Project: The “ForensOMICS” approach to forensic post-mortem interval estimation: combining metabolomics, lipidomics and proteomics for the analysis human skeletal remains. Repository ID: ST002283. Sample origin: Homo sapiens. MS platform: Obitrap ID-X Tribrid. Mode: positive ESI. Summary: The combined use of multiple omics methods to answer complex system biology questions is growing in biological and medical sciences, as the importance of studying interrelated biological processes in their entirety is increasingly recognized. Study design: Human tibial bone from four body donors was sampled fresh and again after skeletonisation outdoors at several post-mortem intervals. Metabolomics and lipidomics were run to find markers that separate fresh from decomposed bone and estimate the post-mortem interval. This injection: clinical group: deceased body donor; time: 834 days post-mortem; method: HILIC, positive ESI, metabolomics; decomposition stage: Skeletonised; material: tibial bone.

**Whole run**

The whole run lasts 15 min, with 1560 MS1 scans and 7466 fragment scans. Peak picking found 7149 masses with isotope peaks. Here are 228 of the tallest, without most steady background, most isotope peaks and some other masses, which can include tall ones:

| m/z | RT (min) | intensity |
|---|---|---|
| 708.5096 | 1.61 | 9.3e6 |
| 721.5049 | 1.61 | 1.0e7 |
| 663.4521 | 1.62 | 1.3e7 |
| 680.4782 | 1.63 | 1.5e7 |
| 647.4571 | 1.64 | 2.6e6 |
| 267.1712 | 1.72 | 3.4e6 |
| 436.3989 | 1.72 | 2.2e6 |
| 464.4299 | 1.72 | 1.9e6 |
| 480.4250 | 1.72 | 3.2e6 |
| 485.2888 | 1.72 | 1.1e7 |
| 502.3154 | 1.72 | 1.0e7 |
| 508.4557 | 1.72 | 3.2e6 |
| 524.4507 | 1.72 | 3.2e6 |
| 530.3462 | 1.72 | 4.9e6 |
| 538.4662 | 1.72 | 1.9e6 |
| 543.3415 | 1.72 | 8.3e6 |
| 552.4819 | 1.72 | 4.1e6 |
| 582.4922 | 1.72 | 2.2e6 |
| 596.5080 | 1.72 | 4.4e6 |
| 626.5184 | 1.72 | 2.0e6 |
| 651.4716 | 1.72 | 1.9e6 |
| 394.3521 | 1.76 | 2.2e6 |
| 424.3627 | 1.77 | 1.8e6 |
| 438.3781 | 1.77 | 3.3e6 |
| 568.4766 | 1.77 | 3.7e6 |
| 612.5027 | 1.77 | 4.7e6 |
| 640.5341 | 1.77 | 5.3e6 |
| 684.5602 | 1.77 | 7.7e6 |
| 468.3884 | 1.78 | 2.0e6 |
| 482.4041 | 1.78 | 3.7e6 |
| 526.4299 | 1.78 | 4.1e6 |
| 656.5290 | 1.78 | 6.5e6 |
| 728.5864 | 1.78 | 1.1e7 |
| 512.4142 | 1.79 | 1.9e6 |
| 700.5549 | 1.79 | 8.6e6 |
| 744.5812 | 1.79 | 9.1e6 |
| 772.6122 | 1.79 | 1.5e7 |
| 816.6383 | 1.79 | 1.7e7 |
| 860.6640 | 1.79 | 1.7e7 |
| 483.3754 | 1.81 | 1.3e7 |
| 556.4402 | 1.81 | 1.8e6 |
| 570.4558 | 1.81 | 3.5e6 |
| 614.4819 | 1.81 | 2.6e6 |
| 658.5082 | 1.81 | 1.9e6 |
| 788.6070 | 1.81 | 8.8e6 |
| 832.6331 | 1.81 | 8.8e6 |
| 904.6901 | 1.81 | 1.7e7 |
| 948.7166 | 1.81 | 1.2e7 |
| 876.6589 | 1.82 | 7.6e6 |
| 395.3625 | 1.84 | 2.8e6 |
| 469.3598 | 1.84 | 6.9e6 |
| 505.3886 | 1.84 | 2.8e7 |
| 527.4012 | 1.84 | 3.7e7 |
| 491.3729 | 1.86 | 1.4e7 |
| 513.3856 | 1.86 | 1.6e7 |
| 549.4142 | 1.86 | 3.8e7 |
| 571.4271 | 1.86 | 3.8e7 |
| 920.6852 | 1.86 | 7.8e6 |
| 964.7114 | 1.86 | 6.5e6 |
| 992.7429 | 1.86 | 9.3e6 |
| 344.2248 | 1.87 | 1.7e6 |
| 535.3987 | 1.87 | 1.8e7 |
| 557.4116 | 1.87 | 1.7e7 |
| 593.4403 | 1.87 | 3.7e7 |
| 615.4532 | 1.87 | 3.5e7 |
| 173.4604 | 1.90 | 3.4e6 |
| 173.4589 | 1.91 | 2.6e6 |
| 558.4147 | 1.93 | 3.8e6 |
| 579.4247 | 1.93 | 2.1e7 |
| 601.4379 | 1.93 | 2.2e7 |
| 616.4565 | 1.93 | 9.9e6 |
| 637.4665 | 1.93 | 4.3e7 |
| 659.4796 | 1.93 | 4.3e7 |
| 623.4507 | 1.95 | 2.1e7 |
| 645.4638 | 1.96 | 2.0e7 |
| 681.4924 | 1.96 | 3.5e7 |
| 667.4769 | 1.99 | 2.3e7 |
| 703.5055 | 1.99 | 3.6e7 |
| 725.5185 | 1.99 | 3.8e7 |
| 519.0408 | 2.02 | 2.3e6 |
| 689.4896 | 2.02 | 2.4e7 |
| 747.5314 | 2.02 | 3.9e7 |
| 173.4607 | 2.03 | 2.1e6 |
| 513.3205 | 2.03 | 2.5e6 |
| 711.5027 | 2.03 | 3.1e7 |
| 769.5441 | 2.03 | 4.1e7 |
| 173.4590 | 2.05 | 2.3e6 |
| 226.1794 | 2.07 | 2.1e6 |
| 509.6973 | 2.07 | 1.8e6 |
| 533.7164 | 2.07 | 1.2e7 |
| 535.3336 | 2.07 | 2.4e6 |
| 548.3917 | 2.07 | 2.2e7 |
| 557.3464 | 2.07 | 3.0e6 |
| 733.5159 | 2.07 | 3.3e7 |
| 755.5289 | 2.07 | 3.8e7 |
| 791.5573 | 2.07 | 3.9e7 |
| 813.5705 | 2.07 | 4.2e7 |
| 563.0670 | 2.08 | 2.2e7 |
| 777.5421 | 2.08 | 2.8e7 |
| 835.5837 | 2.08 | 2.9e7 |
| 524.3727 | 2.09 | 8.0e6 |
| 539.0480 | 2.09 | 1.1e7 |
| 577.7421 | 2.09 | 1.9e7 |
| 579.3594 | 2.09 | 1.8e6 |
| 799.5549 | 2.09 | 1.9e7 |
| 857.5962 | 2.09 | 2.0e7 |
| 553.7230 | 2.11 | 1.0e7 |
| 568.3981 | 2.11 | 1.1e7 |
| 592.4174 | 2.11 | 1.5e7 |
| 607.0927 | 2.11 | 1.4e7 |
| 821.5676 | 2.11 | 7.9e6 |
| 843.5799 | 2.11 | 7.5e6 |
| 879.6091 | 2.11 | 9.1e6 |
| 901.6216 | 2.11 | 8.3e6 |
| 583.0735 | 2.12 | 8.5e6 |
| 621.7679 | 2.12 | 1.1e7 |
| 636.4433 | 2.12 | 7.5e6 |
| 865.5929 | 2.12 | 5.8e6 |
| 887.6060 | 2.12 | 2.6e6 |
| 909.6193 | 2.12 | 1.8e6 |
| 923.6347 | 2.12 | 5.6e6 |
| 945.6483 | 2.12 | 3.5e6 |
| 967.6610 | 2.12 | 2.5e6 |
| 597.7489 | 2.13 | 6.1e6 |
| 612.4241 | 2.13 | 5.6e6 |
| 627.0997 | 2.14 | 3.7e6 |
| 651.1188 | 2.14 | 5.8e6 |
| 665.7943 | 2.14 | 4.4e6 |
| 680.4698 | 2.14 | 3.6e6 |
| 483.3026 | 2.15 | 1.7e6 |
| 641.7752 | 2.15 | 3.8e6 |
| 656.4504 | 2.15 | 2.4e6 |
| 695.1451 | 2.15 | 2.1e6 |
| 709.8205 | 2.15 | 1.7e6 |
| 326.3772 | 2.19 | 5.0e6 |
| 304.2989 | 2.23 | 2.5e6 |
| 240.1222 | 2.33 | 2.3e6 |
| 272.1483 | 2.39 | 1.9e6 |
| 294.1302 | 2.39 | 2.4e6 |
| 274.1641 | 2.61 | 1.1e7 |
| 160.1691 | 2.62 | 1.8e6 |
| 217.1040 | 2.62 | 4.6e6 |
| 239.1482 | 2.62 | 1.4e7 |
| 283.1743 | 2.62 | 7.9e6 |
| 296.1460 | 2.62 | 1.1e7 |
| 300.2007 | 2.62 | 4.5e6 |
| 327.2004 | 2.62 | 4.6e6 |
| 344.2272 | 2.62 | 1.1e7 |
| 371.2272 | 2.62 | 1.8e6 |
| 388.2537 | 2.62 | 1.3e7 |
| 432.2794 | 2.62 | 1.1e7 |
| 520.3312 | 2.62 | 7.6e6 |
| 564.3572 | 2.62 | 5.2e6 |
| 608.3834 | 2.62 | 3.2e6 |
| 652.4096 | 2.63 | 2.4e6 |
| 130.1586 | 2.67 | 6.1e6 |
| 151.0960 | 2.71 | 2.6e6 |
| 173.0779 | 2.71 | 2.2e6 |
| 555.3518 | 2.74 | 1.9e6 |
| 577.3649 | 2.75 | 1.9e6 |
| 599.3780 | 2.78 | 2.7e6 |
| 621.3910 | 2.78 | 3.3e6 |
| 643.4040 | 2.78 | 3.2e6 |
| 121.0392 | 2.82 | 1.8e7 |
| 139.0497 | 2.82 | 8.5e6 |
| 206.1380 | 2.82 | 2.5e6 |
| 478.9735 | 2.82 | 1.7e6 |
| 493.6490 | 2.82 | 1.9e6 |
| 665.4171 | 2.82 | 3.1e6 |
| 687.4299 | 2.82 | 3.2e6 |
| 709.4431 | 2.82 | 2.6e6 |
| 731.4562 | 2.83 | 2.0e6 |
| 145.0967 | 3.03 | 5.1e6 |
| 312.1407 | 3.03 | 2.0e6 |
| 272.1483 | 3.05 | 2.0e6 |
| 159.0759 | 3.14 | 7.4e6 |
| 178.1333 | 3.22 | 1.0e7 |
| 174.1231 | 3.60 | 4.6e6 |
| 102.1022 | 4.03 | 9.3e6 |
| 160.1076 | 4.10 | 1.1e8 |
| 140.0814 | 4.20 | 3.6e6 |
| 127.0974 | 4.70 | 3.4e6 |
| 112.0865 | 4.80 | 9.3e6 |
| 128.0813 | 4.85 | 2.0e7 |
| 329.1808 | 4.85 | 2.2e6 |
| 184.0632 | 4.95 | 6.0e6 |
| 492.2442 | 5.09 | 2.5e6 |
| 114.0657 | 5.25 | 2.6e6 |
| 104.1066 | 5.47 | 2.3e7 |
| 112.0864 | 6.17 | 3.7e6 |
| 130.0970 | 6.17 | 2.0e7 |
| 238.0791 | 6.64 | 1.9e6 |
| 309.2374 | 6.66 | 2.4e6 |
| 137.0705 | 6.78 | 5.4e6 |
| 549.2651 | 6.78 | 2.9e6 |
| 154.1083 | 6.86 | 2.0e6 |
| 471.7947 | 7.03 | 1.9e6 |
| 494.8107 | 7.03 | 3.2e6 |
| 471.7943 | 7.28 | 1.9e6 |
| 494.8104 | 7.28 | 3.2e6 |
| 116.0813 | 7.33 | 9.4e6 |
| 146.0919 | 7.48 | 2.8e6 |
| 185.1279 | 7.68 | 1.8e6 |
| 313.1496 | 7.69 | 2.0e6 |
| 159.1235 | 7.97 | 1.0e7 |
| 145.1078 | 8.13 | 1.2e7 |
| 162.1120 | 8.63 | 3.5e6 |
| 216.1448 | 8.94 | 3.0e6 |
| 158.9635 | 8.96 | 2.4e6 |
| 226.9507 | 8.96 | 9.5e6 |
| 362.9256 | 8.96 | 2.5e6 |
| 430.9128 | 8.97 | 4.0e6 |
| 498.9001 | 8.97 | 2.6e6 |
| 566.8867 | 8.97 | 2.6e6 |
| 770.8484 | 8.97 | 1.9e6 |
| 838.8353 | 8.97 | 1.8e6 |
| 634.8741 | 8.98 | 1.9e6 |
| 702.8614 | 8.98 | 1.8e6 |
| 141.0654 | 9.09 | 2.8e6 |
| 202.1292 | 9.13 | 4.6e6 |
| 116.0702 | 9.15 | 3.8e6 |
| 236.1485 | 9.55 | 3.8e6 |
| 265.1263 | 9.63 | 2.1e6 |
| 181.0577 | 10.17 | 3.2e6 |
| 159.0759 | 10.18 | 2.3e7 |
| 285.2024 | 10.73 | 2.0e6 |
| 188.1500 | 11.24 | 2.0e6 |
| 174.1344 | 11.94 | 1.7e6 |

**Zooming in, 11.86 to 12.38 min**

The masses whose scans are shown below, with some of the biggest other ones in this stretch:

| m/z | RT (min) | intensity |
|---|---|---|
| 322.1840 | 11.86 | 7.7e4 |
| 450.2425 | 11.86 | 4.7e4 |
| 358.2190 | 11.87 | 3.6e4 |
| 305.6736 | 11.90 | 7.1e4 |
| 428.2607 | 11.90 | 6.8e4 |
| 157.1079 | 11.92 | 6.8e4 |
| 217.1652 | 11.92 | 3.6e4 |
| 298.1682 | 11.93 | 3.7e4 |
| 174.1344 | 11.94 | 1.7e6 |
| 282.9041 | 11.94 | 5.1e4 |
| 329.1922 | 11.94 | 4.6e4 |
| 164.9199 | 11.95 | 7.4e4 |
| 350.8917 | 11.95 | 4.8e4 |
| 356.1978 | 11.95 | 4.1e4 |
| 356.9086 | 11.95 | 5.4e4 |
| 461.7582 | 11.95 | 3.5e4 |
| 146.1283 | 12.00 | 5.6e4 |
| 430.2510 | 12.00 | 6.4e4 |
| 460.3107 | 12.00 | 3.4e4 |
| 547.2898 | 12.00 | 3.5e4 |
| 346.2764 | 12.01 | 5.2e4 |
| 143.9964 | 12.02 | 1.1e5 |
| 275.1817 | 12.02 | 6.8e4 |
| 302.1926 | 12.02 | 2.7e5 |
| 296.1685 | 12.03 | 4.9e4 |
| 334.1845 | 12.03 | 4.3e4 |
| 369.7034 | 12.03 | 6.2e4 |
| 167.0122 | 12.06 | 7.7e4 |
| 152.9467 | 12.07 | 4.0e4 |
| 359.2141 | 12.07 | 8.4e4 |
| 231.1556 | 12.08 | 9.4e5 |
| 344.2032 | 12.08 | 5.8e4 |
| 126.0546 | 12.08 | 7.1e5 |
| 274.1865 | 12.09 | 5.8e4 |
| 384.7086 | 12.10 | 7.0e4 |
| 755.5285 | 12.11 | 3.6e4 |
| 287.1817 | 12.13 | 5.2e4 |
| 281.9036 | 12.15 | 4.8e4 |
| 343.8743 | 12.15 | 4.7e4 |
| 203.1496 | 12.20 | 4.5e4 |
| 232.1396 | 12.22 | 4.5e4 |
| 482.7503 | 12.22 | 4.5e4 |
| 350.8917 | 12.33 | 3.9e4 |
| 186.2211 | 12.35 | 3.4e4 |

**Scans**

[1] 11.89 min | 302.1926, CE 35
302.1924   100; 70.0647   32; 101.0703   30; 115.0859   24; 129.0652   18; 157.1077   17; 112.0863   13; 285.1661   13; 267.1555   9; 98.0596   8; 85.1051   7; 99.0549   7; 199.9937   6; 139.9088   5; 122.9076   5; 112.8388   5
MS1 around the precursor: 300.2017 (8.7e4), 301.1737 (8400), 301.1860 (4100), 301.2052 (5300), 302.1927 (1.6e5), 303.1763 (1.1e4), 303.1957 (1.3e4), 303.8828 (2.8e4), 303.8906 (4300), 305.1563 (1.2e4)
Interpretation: C11H24N7O3+; most likely C11H23N7O3 as [M+H]+. No structure assigned. (p = 0.97).
Fragment ions: 302.1924 = C11H24N7O3+ (precursor) | 285.1661 = C11H21N6O3+ (loss of NH3) | 267.1555 = C11H19N6O2+ (loss of H2O + NH3) | 157.1077 = C6H13N4O+ | 129.0652 = C5H9N2O2+ | 115.0859 = C5H11N2O+ | 112.0863 = C5H10N3+ | 101.0703 = C4H9N2O+ | 99.0549 = C4H7N2O+ | 98.0596 = C5H8NO+ | 70.0647 = C4H8N+

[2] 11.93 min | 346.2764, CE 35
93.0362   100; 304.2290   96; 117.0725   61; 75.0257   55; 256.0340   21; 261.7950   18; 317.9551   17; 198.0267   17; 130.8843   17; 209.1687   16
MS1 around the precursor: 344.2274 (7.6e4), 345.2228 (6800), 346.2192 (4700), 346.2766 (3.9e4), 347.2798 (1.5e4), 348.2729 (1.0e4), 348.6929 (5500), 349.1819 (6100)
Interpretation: Losses from the precursor: C3H6 to 304.2290. Tentative formulas, best first: C19H40NO2S+ 0.14.

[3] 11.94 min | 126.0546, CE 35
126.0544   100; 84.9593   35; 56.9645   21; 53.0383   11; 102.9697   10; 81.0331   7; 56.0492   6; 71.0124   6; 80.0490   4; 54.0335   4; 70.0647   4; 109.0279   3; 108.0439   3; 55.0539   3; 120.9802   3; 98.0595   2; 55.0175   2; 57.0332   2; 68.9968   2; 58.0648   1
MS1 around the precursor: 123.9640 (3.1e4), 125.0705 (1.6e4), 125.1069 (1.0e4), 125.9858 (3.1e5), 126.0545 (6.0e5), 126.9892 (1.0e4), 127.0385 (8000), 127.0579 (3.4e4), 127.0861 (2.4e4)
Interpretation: C6H8NO2+; most likely C6H7NO2 as [M+H]+. No structure assigned.

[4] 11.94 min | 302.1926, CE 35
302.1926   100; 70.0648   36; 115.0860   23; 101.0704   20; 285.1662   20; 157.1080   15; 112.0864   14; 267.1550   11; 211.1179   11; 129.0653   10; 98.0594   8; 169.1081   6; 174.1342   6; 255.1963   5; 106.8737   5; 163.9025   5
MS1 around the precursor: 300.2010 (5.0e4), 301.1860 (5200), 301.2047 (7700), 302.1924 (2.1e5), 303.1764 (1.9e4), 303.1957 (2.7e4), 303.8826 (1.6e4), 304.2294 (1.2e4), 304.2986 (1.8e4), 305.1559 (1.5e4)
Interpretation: C11H24N7O3+; most likely C11H23N7O3 as [M+H]+. No structure assigned. (p = 0.96).
Fragment ions: 302.1926 = C11H24N7O3+ (precursor) | 285.1662 = C11H21N6O3+ (loss of NH3) | 267.1550 = C11H19N6O2+ (loss of H2O + NH3) | 211.1179 = C9H15N4O2+ (loss of C2H9N3O) | 174.1342 = C6H16N5O+ | 169.1081 = C7H13N4O+ | 157.1080 = C6H13N4O+ | 129.0653 = C5H9N2O2+ | 115.0860 = C5H11N2O+ | 112.0864 = C5H10N3+ | 101.0704 = C4H9N2O+ | 98.0594 = C5H8NO+ | 70.0648 = C4H8N+

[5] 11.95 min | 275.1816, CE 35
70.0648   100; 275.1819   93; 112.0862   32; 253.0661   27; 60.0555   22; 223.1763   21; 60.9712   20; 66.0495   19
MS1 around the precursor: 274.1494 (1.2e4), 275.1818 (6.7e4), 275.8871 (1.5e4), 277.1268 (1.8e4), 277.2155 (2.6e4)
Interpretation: Unassigned.

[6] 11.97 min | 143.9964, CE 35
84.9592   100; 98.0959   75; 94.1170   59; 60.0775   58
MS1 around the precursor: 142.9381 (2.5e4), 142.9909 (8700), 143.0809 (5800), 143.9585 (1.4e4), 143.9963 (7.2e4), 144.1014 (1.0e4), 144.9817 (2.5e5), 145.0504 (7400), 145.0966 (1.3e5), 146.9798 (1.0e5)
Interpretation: Likely inorganic or metal-containing ion. A better scan would help confirm this. (p = 0.78)

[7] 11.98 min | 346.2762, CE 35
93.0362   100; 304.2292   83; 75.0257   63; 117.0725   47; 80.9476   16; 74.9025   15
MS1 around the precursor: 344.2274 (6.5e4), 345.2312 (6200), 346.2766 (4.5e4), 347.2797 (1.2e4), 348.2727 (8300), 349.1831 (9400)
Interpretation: Best formula C19H39NO2S as [M+H]+; not identified further.
Fragment ions: 304.2292 = C16H34NO2S+ (loss of C3H6) | 117.0725 = C6H13S+ | 93.0362 = C3H9OS+ | 75.0257 = C3H7S+

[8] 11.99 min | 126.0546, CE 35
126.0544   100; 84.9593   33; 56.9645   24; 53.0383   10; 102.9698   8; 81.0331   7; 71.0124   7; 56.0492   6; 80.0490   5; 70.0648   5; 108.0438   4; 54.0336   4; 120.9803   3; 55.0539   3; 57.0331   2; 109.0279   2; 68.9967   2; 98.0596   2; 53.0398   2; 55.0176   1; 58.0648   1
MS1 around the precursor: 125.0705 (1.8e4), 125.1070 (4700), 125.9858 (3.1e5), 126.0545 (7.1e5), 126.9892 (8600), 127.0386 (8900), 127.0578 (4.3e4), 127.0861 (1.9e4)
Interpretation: C6H8NO2+; most likely C6H7NO2 as [M+H]+. No structure assigned.

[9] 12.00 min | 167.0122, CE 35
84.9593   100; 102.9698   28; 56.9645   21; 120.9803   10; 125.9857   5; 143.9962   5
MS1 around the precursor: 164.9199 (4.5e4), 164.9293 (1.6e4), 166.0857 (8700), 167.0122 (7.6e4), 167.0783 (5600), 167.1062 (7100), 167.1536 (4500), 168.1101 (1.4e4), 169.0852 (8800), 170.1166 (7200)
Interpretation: Probably not a sample metabolite as such: calcium adduct ion, CaC5H7N2O2+. (p = 0.75)

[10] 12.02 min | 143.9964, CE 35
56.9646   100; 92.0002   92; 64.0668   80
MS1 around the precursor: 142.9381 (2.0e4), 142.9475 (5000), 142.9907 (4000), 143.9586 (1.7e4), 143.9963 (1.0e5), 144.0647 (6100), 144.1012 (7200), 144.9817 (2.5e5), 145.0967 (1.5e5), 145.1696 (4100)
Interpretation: Likely inorganic or metal-containing ion. A better scan would help confirm this. (p = 0.77)

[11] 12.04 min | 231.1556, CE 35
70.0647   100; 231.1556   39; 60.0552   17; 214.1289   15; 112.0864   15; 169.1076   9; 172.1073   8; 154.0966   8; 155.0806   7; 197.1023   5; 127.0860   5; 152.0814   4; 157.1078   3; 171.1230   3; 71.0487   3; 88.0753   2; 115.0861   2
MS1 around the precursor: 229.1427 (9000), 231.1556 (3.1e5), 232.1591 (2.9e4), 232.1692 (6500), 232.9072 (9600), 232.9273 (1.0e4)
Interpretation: C8H19N6O2+; most likely C8H18N6O2 as [M+H]+. No structure assigned. (p = 0.99).
Possible structures for C8H18N6O2 [M+H]+ (probability): NC(=O)CNC(=O)C(N)CCCN=C(N)N (17%) | something else (83%)
Fragment ions: 231.1556 = C8H19N6O2+ (precursor) | 214.1289 = C8H16N5O2+ (loss of NH3) | 172.1073 = C7H14N3O2+ (loss of CH5N3) | 169.1076 = C7H13N4O+ (loss of CH6N2O) | 154.0966 = C7H12N3O+ (loss of CH7N3O) | 127.0860 = C6H11N2O+ | 112.0864 = C5H10N3+ | 70.0647 = C4H8N+

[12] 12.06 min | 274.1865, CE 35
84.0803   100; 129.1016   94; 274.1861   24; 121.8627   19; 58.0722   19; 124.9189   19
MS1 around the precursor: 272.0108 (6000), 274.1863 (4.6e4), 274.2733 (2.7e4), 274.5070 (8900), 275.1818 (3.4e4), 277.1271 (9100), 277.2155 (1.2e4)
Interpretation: Unknown.

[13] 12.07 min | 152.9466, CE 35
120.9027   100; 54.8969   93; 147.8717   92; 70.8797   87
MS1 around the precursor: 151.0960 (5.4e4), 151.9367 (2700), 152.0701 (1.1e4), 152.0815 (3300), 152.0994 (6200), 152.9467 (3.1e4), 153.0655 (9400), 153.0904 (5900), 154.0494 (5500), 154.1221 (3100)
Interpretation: Likely inorganic or metal-containing ion. (p = 0.65)

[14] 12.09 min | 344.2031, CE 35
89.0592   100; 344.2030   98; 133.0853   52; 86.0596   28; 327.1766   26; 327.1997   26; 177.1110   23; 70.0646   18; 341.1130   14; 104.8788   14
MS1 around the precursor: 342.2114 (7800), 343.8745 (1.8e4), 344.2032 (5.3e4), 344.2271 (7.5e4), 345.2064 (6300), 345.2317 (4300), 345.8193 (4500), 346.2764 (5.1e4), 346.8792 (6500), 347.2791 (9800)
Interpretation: Tentative formulas, best first: C15H31NNaO6+ 0.53. Top candidate: [M+Na]+ of C15H31NO6. Assuming C15H31NNaO6+: assigned product ions: 327.1766 C15H28NaO6+, 177.1110 C8H17O4+, 133.0853 C6H13O3+, 89.0592 C4H9O2+, 86.0596 C4H8NO+, 70.0646 C4H8N+. The spectrum may be mixed.

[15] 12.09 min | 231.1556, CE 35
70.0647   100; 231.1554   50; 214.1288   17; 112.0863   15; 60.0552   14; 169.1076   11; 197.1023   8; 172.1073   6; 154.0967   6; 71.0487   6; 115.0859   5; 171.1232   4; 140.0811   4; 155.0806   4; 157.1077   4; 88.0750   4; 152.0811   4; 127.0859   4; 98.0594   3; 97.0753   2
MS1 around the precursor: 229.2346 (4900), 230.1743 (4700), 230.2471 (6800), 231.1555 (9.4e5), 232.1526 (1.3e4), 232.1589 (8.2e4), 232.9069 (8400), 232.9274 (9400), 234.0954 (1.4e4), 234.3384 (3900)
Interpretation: C8H19N6O2+; most likely C8H18N6O2 as [M+H]+. No structure assigned. (p = 0.98).
Possible structures for C8H18N6O2 [M+H]+ (probability): NC(=O)CNC(=O)C(N)CCCN=C(N)N (17%) | something else (83%)
Fragment ions: 231.1554 = C8H19N6O2+ (precursor) | 214.1288 = C8H16N5O2+ (loss of NH3) | 172.1073 = C7H14N3O2+ (loss of CH5N3) | 171.1232 = C7H15N4O+ (loss of CH4N2O) | 169.1076 = C7H13N4O+ (loss of CH6N2O) | 154.0967 = C7H12N3O+ (loss of CH7N3O) | 140.0811 = C6H10N3O+ (loss of C2H9N3O) | 115.0859 = C5H11N2O+ | 112.0863 = C5H10N3+ | 71.0487 = C4H7O+ | 70.0647 = C4H8N+

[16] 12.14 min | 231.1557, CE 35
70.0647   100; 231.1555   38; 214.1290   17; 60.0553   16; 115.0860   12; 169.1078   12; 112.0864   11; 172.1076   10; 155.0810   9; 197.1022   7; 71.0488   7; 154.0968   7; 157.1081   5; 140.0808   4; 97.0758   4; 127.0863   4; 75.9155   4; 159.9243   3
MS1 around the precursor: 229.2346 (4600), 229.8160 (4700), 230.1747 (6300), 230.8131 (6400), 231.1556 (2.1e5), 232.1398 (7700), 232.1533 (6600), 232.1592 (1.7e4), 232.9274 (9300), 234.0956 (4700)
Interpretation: C8H19N6O2+; most likely C8H18N6O2 as [M+H]+. No structure assigned. (p = 0.98). Likely class: Carboxylic acids and derivatives.
Possible structures for C8H18N6O2 [M+H]+ (probability): NC(=O)CNC(=O)C(N)CCCN=C(N)N (17%) | something else (83%)
Fragment ions: 231.1555 = C8H19N6O2+ (precursor) | 214.1290 = C8H16N5O2+ (loss of NH3) | 172.1076 = C7H14N3O2+ (loss of CH5N3) | 169.1078 = C7H13N4O+ (loss of CH6N2O) | 157.1081 = C6H13N4O+ (loss of C2H6N2O) | 154.0968 = C7H12N3O+ (loss of CH7N3O) | 140.0808 = C6H10N3O+ (loss of C2H9N3O) | 115.0860 = C5H11N2O+ | 112.0864 = C5H10N3+ | 97.0758 = C5H9N2+ | 71.0488 = C4H7O+ | 70.0647 = C4H8N+

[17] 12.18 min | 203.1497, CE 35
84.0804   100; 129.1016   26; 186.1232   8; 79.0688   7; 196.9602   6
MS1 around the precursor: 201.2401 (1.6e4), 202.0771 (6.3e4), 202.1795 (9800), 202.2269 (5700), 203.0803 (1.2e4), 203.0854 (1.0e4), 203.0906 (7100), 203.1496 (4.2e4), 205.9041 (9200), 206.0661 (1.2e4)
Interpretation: Ion formula C8H19N4O2+; adduct and structure open. (p = 0.99).
Fragment ions: 186.1232 = C8H16N3O2+ (loss of NH3) | 129.1016 = C6H13N2O+ (loss of C2H6N2O) | 84.0804 = C5H10N+

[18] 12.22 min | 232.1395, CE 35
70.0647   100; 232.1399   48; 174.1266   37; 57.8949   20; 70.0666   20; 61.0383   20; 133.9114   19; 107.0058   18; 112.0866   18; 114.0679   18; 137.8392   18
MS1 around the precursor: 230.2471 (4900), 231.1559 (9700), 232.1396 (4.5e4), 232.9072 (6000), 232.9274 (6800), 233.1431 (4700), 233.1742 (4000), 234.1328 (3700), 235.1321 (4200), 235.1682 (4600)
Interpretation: [M+H]+ of C8H17N5O3; a weak lead is Arginylglycine, N=C(N)NCCCC(N)C(=O)NCC(=O)O or something close to it. A better scan would help confirm this. (p = 0.58).
Fragment ions: 232.1399 = C8H18N5O3+ (precursor) | 112.0866 = C5H10N3+ | 70.0647 = C4H8N+

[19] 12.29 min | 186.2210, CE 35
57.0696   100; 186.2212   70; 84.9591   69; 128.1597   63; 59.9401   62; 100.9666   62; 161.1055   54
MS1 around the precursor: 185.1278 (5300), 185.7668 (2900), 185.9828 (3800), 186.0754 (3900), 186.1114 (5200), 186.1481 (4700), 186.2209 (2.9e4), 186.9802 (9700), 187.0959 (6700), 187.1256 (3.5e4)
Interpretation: Ion formula C12H28N+; adduct and structure open. Much of the strong signal is not assigned to this ion.

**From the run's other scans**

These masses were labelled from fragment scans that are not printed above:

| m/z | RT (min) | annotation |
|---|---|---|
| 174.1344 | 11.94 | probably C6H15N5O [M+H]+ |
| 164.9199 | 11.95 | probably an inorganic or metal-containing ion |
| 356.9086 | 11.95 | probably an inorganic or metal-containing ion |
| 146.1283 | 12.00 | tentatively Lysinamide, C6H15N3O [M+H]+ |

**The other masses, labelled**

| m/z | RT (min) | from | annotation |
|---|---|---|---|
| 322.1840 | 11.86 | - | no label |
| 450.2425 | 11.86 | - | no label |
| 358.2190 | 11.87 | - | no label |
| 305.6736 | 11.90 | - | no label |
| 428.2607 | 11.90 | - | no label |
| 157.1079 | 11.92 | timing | probably [M+H-NH3]+ of the molecule that gives 174.1344 (C6H15N5O) |
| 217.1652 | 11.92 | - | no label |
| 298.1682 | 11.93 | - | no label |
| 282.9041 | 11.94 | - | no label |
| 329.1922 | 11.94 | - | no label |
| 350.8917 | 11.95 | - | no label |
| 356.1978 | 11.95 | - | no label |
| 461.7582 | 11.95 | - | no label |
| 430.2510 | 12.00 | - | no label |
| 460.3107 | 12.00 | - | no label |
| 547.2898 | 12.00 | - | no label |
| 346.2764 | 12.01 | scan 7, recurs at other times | probably C19H39NO2S [M+H]+ (perhaps background, or a peak's tail) |
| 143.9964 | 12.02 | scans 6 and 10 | probably an inorganic or metal-containing ion |
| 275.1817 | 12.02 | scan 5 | no label |
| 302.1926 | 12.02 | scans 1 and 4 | probably C11H23N7O3 [M+H]+ |
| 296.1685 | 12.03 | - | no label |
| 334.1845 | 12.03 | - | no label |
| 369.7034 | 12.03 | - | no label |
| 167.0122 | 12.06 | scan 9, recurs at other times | probably a calcium adduct ion (perhaps background, or a peak's tail) |
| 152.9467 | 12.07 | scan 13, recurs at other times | probably an inorganic or metal-containing ion (perhaps background, or a peak's tail) |
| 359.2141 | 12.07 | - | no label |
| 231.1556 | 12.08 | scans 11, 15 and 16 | probably C8H18N6O2 [M+H]+ |
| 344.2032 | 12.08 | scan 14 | no label |
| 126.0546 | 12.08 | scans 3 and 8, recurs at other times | probably C6H7NO2 [M+H]+ (perhaps background, or a peak's tail) |
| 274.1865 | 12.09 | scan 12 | no label |
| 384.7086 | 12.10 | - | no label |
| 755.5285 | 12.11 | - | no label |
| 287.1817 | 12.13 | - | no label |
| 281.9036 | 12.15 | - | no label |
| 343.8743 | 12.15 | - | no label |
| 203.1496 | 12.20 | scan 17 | C8H19N4O2+ |
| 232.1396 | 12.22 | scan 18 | tentatively Arginylglycine or an isomer, C8H17N5O3 [M+H]+ |
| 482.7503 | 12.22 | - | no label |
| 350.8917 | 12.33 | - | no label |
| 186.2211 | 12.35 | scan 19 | probably C12H28N+ (the spectrum may be mixed) |

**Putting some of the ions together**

- At 11.94 min, 2 masses probably come from one molecule, C6H15N5O: 174.1344 [M+H]+ and 157.1079 [M+H-NH3]+.